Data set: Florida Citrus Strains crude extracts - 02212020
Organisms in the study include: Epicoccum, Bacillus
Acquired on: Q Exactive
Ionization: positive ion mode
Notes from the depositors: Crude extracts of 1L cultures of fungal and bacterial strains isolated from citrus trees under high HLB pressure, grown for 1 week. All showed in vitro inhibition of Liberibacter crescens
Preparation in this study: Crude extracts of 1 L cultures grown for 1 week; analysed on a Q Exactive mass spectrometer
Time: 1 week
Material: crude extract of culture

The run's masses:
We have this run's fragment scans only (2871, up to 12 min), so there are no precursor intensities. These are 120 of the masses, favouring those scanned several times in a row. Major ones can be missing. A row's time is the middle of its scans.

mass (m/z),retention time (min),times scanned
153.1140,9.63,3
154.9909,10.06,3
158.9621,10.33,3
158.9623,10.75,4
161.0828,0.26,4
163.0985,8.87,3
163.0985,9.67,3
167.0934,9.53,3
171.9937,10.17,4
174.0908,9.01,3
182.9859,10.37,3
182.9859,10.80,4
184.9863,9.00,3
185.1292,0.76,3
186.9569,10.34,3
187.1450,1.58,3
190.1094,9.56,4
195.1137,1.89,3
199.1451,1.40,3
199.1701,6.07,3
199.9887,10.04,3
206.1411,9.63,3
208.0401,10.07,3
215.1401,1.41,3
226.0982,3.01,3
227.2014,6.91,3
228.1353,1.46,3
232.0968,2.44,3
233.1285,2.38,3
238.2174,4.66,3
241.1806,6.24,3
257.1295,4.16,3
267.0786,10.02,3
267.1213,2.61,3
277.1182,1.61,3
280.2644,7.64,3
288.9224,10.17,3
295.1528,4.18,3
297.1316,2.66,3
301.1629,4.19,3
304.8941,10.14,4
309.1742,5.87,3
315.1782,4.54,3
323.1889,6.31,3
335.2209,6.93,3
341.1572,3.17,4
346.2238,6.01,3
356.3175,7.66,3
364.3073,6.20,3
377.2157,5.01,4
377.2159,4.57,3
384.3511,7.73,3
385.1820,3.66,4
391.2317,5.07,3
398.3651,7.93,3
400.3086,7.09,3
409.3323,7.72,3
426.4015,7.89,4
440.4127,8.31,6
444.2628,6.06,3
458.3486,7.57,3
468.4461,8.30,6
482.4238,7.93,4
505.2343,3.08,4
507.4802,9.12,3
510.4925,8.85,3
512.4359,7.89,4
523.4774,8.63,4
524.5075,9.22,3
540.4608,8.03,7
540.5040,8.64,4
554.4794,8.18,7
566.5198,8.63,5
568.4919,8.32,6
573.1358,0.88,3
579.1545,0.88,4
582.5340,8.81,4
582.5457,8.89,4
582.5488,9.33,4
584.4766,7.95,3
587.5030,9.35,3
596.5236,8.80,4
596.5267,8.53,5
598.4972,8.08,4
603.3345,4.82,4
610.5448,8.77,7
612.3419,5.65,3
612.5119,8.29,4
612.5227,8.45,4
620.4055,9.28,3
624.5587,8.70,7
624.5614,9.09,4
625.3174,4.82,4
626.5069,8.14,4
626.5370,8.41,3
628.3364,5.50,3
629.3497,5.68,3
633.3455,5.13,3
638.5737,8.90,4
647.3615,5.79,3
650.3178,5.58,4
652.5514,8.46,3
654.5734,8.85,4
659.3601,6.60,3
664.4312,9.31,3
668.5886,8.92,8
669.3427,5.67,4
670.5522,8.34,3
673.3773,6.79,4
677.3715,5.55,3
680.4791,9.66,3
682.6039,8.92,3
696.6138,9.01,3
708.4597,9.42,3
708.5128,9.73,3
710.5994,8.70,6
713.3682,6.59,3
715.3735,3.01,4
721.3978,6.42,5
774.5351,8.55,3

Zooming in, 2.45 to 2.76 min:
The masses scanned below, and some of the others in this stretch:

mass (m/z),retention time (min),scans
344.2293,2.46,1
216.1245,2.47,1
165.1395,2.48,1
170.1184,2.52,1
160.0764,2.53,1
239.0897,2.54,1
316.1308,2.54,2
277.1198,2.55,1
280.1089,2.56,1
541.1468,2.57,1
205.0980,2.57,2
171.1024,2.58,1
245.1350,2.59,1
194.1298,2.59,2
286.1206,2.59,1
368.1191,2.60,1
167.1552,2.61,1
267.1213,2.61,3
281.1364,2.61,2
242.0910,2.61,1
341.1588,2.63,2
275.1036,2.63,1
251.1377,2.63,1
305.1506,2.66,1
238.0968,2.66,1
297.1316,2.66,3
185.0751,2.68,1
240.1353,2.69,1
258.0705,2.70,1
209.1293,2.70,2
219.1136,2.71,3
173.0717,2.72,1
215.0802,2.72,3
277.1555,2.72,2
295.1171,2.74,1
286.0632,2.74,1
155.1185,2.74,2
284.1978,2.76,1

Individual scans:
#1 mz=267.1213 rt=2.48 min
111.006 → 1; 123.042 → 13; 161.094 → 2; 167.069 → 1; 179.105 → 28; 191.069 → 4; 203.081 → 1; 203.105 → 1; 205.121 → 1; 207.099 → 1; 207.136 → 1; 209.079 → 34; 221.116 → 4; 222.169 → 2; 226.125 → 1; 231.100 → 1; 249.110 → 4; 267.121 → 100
C12H20NaO5+; most likely C12H20O5 as [M+Na]+. No structure assigned.
Assigned peaks:
  123.042 = C5H8NaO2+
  161.094 = C9H14NaO+
  179.105 = C9H16NaO2+ (loss of C3H4O3)
  191.069 = C9H12NaO3+ (loss of C3H8O2)
  209.079 = C9H14NaO4+ (loss of C3H6O)
  221.116 = C11H18NaO3+ (loss of CH2O2)
  249.110 = C12H18NaO4+ (loss of H2O)
  267.121 = C12H20NaO5+ (precursor)

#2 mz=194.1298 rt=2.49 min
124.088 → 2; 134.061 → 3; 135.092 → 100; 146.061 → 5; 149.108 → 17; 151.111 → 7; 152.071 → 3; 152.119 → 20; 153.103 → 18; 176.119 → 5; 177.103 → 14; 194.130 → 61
Composition C10H16N3O+; not identified further.
Assigned peaks:
  135.092 = C8H11N2+ (loss of C2H5NO)
  149.108 = C9H13N2+ (loss of CH3NO)
  152.119 = C8H14N3+ (loss of C2H2O)
  153.103 = C8H13N2O+ (loss of C2H3N)
  176.119 = C10H14N3+ (loss of H2O)
  177.103 = C10H13N2O+ (loss of NH3)
  194.130 = C10H16N3O+ (precursor)

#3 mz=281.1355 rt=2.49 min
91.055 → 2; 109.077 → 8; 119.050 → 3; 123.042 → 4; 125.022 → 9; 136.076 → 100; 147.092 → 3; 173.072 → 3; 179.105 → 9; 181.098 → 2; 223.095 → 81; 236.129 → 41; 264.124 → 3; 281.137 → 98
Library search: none. No confident formula.

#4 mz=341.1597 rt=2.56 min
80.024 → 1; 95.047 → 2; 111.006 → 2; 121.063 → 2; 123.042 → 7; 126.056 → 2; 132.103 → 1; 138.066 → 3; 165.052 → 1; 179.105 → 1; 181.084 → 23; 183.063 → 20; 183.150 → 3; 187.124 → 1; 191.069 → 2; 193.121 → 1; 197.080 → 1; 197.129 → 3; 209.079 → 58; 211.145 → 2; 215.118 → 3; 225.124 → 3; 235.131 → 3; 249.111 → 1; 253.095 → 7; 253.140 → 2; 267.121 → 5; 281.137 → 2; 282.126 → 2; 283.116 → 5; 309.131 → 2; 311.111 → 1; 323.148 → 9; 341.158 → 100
C15H26NaO7+; most likely C15H26O7 as [M+Na]+. No structure assigned.
Assigned peaks:
  123.042 = C5H8NaO2+
  181.084 = C8H14NaO3+
  183.063 = C7H12NaO4+
  209.079 = C9H14NaO4+
  235.131 = C12H20NaO3+
  267.121 = C12H20NaO5+ (loss of C3H6O2)
  283.116 = C12H20NaO6+ (loss of C3H6O)
  309.131 = C14H22NaO6+ (loss of CH4O)
  323.148 = C15H24NaO6+ (loss of H2O)
  341.158 = C15H26NaO7+ (precursor)

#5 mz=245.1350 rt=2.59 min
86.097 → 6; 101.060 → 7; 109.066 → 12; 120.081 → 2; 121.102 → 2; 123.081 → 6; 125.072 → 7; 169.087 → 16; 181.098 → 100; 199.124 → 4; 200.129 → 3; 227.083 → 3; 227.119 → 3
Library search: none. No confident formula.

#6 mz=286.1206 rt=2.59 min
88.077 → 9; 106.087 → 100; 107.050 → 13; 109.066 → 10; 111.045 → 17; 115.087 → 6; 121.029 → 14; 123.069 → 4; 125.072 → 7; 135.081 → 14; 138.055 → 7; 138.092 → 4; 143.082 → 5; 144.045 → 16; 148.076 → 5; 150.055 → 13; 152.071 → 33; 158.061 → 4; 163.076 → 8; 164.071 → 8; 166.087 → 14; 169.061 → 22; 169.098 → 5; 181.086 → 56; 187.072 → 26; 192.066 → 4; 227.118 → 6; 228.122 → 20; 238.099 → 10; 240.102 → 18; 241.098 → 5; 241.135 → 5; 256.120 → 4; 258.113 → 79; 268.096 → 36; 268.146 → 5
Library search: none. No confident formula. Small ions: 152.071 C8H10NO2+, 143.082 C6H11N2O2+, 138.055 C7H8NO2+, 135.081 C9H11O+, 125.072 C6H9N2O+, 111.045 C6H7O2+, 109.066 C7H9O+, 107.050 C7H7O+, 106.087 C4H12NO2+, 88.077 C4H10NO+.

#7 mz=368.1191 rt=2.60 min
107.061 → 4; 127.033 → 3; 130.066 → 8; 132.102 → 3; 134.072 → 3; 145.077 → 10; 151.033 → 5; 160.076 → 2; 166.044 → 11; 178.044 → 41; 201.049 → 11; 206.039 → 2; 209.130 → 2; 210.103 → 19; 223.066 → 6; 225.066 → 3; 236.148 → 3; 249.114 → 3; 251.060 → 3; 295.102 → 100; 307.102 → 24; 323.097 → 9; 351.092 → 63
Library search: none. Ranked ion formulas (unconfirmed): C18H18N5O2S+ 0.74. If right, neutral C18H17N5O2S, [M+H]+. Assuming C18H18N5O2S+: fragments: 351.092 C18H15N4O2S+, 323.097 C17H15N4OS+, 307.102 C17H15N4S+, 295.102 C16H15N4S+, 223.066 C9H11N4OS+, 201.049 C11H9N2S+, 178.044 C8H8N3S+, 166.044 C7H8N3S+, 151.033 C7H7N2S+, 145.077 C9H9N2+, 130.066 C9H8N+, 107.061 C6H7N2+. Neutral losses: NH3 to 351.092.

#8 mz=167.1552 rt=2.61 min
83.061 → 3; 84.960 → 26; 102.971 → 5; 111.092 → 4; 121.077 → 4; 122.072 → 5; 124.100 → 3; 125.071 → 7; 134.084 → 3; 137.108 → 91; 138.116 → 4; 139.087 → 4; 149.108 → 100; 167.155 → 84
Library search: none. No confident formula. Small ions: 137.108 C8H13N2+.

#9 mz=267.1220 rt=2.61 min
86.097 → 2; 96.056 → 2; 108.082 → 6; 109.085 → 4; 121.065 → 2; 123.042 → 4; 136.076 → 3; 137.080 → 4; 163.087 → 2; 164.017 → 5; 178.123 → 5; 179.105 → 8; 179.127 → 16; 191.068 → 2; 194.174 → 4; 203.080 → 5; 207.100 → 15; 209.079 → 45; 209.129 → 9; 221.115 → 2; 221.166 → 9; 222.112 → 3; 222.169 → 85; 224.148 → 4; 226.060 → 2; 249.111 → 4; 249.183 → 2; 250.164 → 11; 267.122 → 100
Tentative composition C12H20NaO5+. A better scan would help confirm this.

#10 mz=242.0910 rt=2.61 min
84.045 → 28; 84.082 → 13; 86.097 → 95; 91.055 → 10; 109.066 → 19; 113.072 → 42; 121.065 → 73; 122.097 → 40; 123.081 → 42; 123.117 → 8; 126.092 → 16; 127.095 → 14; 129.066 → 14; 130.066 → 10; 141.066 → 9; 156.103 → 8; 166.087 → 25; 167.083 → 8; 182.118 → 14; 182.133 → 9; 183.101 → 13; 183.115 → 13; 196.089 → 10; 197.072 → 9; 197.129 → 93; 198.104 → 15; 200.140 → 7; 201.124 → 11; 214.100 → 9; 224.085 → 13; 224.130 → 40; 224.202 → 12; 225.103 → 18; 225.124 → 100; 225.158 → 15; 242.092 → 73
Tentative composition C11H13N3NaO2+. Another ion of the same compound would help confirm this.

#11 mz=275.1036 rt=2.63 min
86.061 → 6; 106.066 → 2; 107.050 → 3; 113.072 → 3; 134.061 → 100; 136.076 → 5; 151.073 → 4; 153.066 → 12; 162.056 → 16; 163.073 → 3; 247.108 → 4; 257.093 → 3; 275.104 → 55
C14H15N2O4+; most likely C14H14N2O4 as [M+H]+. No structure assigned.
Assigned peaks:
  86.061 = C4H8NO+
  134.061 = C8H8NO+
  136.076 = C8H10NO+
  153.066 = C7H9N2O2+
  162.056 = C9H8NO2+
  247.108 = C13H15N2O3+ (loss of CO)
  275.104 = C14H15N2O4+ (precursor)
Candidates for C14H14N2O4 [M+H]+, with the chance of each:
  0.16 O=C1NC(=Cc2ccc(O)cc2)C(=O)N2CC(O)CC12 (in silico)
  0.03 O=C1NC(=Cc2ccc(O)cc2)C(=O)N2CCC(O)C12 (in silico)
  0.81 none of these

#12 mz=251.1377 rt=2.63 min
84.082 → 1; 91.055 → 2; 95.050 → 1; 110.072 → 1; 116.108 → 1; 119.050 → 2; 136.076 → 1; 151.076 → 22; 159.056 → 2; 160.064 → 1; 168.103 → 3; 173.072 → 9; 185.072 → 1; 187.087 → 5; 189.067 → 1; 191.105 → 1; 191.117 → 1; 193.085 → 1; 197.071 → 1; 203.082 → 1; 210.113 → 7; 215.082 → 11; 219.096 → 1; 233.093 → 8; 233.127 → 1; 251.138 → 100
Tentative composition C11H20N2NaO3+. A better scan would help confirm this.

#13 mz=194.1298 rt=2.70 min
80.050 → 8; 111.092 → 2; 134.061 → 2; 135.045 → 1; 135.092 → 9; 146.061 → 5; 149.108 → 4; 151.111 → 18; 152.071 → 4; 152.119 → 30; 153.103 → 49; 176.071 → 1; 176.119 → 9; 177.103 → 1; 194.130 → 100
Composition C10H16N3O+; not identified further.
Assigned peaks:
  80.050 = C5H6N+
  134.061 = C8H8NO+ (loss of C2H8N2)
  135.092 = C8H11N2+ (loss of C2H5NO)
  149.108 = C9H13N2+ (loss of CH3NO)
  151.111 = C8H13N3+•
  152.119 = C8H14N3+ (loss of C2H2O)
  153.103 = C8H13N2O+ (loss of C2H3N)
  176.119 = C10H14N3+ (loss of H2O)
  194.130 = C10H16N3O+ (precursor)

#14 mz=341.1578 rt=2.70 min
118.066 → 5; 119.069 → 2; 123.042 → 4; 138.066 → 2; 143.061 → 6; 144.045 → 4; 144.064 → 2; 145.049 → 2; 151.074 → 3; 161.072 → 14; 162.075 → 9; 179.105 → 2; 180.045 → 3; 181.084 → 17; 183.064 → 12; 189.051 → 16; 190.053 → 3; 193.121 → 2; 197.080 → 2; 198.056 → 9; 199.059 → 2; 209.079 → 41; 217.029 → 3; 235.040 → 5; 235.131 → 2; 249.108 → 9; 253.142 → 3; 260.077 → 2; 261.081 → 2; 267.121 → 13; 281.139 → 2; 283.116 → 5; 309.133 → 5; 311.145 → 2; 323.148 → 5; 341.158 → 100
C15H26NaO7+; most likely C15H26O7 as [M+Na]+. No structure assigned. A better scan would help confirm this.
Assigned peaks:
  123.042 = C5H8NaO2+
  151.074 = C7H12NaO2+
  179.105 = C9H16NaO2+
  181.084 = C8H14NaO3+
  183.064 = C7H12NaO4+
  193.121 = C10H18NaO2+
  209.079 = C9H14NaO4+
  235.131 = C12H20NaO3+
  253.142 = C12H22NaO4+ (loss of C3H4O3)
  267.121 = C12H20NaO5+ (loss of C3H6O2)
  281.139 = C15H21O5+
  283.116 = C12H20NaO6+ (loss of C3H6O)
  309.133 = C14H22NaO6+ (loss of CH4O)
  323.148 = C15H24NaO6+ (loss of H2O)
  341.158 = C15H26NaO7+ (precursor)

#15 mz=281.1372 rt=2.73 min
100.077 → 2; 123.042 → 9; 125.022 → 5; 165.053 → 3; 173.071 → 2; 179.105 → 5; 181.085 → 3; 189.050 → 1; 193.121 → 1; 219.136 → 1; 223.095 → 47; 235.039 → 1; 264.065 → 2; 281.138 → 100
C13H22NaO5+; most likely C13H22O5 as [M+Na]+. No structure assigned.
Assigned peaks:
  123.042 = C5H8NaO2+
  125.022 = C4H6NaO3+
  165.053 = C7H10NaO3+
  179.105 = C9H16NaO2+
  181.085 = C8H14NaO3+
  223.095 = C10H16NaO4+ (loss of C3H6O)
  281.138 = C13H22NaO5+ (precursor)

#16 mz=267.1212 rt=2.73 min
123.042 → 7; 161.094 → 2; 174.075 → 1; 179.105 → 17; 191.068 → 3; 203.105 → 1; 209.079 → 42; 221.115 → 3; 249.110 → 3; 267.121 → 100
C12H20NaO5+; most likely C12H20O5 as [M+Na]+. No structure assigned.
Assigned peaks:
  123.042 = C5H8NaO2+
  179.105 = C9H16NaO2+ (loss of C3H4O3)
  191.068 = C9H12NaO3+ (loss of C3H8O2)
  209.079 = C9H14NaO4+ (loss of C3H6O)
  221.115 = C11H18NaO3+ (loss of CH2O2)
  249.110 = C12H18NaO4+ (loss of H2O)
  267.121 = C12H20NaO5+ (precursor)

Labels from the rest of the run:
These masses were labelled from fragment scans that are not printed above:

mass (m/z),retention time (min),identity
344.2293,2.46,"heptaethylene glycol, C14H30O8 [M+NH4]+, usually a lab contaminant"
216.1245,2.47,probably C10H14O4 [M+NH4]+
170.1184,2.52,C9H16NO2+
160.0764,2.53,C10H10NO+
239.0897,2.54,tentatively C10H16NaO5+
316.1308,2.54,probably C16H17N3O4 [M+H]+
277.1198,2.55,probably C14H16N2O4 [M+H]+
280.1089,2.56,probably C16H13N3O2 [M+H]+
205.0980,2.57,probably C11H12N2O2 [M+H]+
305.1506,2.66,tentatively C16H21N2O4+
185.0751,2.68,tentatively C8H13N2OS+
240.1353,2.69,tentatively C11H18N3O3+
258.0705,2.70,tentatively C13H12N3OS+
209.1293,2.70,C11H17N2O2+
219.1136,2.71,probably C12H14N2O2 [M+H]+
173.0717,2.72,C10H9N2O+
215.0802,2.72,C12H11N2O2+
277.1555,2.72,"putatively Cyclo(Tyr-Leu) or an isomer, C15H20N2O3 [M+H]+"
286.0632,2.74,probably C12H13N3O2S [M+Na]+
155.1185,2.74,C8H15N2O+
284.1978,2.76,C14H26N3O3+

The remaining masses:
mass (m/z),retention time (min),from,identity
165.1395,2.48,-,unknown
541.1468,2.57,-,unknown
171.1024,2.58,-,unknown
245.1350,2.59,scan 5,unknown
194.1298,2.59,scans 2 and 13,C10H16N3O+
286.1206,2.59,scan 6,unknown
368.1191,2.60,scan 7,unknown
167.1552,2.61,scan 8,unknown
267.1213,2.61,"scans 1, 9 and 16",probably C12H20O5 [M+Na]+
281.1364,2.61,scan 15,probably C13H22O5 [M+Na]+
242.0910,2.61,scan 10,tentatively C11H13N3NaO2+
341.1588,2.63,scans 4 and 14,probably C15H26O7 [M+Na]+
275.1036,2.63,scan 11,probably C14H14N2O4 [M+H]+
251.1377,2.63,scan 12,tentatively C11H20N2NaO3+
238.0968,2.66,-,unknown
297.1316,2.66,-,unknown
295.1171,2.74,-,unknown